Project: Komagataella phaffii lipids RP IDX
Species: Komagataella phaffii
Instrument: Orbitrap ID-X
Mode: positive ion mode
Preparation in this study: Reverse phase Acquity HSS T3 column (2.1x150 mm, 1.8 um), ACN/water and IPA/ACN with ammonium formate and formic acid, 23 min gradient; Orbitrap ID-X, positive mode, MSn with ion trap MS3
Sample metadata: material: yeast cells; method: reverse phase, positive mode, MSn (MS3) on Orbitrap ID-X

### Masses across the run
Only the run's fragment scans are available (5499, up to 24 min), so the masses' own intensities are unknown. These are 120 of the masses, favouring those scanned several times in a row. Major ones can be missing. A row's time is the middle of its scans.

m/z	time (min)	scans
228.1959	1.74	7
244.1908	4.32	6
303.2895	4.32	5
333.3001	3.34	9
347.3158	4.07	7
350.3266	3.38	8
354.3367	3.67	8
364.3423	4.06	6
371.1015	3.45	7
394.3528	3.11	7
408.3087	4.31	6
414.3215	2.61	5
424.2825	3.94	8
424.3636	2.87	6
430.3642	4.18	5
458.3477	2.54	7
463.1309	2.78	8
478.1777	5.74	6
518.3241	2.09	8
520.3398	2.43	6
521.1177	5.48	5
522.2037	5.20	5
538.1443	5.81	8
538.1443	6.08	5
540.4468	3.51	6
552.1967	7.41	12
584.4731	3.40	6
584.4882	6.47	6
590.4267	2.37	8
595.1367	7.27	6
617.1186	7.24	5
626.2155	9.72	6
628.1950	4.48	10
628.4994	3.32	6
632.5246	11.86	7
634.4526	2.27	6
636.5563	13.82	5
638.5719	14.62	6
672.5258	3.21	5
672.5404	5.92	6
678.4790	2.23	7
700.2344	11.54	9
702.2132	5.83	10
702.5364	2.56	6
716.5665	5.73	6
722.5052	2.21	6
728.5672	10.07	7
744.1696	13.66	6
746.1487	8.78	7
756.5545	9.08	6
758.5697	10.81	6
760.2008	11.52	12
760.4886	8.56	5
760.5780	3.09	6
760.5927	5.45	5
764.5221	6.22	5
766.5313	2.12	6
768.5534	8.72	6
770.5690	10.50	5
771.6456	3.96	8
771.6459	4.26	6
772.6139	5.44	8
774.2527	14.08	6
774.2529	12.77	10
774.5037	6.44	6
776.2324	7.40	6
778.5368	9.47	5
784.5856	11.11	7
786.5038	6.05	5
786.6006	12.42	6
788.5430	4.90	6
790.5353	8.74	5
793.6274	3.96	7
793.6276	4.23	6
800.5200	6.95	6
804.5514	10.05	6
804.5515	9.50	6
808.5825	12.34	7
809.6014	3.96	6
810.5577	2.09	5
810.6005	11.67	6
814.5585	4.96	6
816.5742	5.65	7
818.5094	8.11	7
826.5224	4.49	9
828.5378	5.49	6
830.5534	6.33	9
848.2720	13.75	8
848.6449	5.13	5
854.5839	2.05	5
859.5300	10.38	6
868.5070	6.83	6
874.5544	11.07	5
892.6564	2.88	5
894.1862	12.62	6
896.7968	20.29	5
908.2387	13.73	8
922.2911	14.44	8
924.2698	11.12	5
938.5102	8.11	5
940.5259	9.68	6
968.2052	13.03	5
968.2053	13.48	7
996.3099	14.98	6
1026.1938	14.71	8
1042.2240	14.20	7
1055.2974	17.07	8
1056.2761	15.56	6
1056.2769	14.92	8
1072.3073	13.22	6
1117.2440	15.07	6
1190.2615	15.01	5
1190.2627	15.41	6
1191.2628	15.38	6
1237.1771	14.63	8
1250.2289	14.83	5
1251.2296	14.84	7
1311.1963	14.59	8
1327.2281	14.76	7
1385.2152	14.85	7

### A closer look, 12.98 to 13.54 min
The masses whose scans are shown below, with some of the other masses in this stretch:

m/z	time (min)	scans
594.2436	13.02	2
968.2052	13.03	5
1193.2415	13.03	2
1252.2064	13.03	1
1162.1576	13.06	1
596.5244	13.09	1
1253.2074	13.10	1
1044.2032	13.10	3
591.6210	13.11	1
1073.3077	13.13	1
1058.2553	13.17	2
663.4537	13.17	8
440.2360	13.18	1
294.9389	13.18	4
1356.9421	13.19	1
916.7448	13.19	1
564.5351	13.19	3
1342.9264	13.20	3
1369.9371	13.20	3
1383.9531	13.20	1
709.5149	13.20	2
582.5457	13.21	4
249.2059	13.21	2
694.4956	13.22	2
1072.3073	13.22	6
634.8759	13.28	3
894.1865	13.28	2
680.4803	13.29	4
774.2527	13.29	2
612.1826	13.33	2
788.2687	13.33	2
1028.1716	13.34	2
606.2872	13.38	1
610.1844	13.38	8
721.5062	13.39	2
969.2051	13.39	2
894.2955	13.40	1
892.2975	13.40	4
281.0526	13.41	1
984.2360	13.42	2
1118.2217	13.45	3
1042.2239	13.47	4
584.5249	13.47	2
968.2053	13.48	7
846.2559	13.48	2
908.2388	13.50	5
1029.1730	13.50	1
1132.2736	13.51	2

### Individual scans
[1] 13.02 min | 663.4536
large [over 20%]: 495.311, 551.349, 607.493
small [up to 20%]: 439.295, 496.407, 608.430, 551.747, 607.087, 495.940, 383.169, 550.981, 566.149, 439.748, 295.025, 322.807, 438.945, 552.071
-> Ion formula C42H64O4P+; adduct and structure open. This scan alone may not settle the call. Some main peaks are unassigned, so the spectrum may be mixed.

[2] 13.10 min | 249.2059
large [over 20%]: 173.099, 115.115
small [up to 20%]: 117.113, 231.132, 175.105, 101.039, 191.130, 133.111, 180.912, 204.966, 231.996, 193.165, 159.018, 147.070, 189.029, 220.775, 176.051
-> Ion formula C13H29O4+; adduct and structure open. This scan alone may not settle the call. Some main peaks are unassigned, so the spectrum may be mixed.

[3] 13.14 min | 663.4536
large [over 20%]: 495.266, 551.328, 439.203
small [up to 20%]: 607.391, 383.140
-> [M+H]+, C42H63O4P, CC(C)(C)c1ccc(OP(=O)(Oc2ccc(C(C)(C)C)cc2C(C)(C)C)Oc2ccc(C(C)(C)C)cc2C(C)(C)C)c(C(C)(C)C)c1, Tris(2,4-di-tert-butylphenyl)phosphate [level 2].
Assigned peaks: 607.391: C38H56O4P+ loss of C4H8; 551.328: C34H48O4P+; 495.266: C30H40O4P+; 439.203: C26H32O4P+; 383.140: C22H24O4P+

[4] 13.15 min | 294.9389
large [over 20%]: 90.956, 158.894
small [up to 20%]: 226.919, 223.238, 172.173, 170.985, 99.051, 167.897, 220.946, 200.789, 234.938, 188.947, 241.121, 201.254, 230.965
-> Reads as salt cluster ion.

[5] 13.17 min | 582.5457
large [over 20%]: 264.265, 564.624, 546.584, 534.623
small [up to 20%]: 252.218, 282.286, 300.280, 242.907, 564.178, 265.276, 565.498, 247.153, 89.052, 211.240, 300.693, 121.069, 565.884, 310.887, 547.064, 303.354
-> Best ion formula, uncertain: C36H72NO4+. Some main peaks are unassigned, so the spectrum may be mixed.

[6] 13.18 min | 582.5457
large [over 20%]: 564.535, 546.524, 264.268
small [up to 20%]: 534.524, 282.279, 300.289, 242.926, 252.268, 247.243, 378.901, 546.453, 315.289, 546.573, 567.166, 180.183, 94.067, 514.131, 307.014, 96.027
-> Lipid Cer 36:1;O3 (C36H71NO4, [M+H]+); chains and positions are not fixed.
Assigned peaks: 564.535: C36H70NO3+ loss of H2O; 546.524: C36H68NO2+ loss of 2 H2O; 534.524: C35H68NO2+ loss of CH4O2; 264.268: C18H34N+

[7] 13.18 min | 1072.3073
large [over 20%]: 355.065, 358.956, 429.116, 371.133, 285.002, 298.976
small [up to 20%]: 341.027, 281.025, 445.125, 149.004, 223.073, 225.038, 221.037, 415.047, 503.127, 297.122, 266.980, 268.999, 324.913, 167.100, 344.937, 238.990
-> Reads as siloxane background ion. This scan alone may not settle the call.

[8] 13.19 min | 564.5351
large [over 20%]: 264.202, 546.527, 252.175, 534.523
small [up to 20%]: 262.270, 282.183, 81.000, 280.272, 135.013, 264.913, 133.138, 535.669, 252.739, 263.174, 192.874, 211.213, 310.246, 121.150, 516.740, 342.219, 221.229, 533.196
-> Appears at about the same time as scan 6, and the two masses fit one molecule, C36H71NO4, as [M+H]+ there and [M+H-H2O]+ here. The ion is then C36H70NO3+.

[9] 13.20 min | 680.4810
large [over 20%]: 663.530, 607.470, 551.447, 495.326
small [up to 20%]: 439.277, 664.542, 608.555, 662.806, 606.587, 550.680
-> Best ion formula, uncertain: C42H67NO4P+. This ion alone may not settle the call.

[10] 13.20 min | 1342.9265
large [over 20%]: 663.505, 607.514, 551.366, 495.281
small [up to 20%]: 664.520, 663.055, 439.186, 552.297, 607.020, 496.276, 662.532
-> Ion formula C84H130NO8P2+; adduct and structure open. This ion alone may not settle the call. Some main peaks are unassigned, so the spectrum may be mixed.

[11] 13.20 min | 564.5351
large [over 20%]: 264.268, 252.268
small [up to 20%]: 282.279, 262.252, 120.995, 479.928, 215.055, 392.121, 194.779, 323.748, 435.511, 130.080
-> Appears at about the same time as scan 6, and the two masses fit one molecule, C36H71NO4, as [M+H]+ there and [M+H-H2O]+ here. From this scan alone: ceramide; Cer 18:1;O2/18:1; C36H69NO3; [M+H]+. Double-bond positions are not determined.
Assigned peaks: 282.279: C18H36NO+; 264.268: C18H34N+; 262.252: C18H32N+; 252.268: C17H34N+

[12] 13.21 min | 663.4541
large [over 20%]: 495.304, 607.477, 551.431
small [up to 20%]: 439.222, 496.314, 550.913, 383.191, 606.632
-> Ion formula C42H64O4P+; adduct and structure open. This scan alone may not settle the call.

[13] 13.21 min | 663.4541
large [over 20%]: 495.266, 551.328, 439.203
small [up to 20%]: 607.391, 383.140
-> Level 2: Tris(2,4-di-tert-butylphenyl)phosphate | C42H63O4P | [M+H]+ | CC(C)(C)c1ccc(OP(=O)(Oc2ccc(C(C)(C)C)cc2C(C)(C)C)Oc2ccc(C(C)(C)C)cc2C(C)(C)C)c(C(C)(C)C)c1.
Assigned peaks: 607.391: C38H56O4P+ loss of C4H8; 551.328: C34H48O4P+; 495.266: C30H40O4P+; 439.203: C26H32O4P+; 383.140: C22H24O4P+

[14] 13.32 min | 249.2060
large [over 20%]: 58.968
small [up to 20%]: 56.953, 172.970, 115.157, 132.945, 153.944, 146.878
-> Ion formula C13H29O4+; adduct and structure open. This scan alone may not settle the call. Some main peaks are unassigned, so the spectrum may be mixed.

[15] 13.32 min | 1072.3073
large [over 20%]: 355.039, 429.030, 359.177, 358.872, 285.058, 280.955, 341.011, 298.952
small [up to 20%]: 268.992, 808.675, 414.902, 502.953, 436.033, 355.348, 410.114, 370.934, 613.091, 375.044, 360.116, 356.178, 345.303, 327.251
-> Reads as siloxane background ion. This scan alone may not settle the call.

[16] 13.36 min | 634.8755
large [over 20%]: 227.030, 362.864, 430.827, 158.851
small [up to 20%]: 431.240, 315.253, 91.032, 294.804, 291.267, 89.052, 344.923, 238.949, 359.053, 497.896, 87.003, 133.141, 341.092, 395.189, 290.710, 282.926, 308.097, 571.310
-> Reads as salt cluster ion. This scan alone may not settle the call.

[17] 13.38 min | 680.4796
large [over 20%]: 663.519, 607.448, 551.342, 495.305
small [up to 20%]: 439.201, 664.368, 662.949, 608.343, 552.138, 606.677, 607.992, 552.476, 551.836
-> Ion formula C42H67NO4P+; adduct and structure open. This ion alone may not settle the call. Some main peaks are unassigned, so the spectrum may be mixed.

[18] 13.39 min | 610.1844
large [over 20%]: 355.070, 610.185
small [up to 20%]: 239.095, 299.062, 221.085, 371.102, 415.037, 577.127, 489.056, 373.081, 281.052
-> Reads as siloxane background ion.

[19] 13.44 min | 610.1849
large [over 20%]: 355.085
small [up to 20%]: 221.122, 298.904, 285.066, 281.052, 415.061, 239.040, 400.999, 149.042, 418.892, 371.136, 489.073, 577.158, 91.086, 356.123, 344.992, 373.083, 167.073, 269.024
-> Reads as siloxane background ion. This scan alone may not settle the call.

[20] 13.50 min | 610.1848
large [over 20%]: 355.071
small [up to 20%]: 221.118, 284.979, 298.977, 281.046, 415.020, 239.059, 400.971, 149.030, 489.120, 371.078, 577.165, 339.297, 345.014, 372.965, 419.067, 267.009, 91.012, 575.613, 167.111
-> Reads as siloxane background ion. This scan alone may not settle the call.

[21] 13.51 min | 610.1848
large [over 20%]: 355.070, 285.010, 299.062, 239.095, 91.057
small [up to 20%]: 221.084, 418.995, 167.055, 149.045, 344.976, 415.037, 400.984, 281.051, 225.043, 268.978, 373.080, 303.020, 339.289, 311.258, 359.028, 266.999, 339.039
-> Reads as siloxane background ion.

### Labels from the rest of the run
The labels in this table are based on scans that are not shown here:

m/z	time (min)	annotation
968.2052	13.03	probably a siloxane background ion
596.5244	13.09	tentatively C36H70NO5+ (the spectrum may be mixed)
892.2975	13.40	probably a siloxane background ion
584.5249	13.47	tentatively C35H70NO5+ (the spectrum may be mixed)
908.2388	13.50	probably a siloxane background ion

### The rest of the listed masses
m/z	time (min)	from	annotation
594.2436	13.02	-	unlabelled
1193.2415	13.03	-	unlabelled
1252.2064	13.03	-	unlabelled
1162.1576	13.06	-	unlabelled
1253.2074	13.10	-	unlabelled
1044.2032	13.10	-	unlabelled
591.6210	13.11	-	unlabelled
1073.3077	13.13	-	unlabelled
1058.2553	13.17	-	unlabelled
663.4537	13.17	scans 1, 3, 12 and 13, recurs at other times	putatively Tris(2,4-di-tert-butylphenyl)phosphate, C42H63O4P [M+H]+, usually a lab contaminant (perhaps background, or a peak's tail)
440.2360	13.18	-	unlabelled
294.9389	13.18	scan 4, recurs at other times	probably a salt cluster ion (perhaps background, or a peak's tail)
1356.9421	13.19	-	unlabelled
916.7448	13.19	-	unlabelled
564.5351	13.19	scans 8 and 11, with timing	Cer 18:1;O2/18:1, C36H69NO3 [M+H]+, though it may just be [M+H-H2O]+ of the molecule that gives 582.5457 (Cer 36:1;O3)
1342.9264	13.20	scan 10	probably C84H130NO8P2+ (the spectrum may be mixed)
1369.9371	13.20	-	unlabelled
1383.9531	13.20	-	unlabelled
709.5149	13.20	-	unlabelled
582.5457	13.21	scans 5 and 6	Cer 36:1;O3, C36H71NO4 [M+H]+
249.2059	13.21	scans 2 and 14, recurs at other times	probably C13H29O4+ (the spectrum may be mixed) (perhaps background, or a peak's tail)
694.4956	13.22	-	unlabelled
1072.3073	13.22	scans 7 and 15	probably a siloxane background ion
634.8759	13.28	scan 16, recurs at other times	probably a salt cluster ion (perhaps background, or a peak's tail)
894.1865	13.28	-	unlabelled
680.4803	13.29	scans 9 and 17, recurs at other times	tentatively C42H67NO4P+ (perhaps background, or a peak's tail)
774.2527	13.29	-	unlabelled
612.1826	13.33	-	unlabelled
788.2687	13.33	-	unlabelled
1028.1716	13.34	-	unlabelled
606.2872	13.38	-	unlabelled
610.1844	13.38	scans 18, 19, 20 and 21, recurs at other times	probably a siloxane background ion (perhaps background, or a peak's tail)
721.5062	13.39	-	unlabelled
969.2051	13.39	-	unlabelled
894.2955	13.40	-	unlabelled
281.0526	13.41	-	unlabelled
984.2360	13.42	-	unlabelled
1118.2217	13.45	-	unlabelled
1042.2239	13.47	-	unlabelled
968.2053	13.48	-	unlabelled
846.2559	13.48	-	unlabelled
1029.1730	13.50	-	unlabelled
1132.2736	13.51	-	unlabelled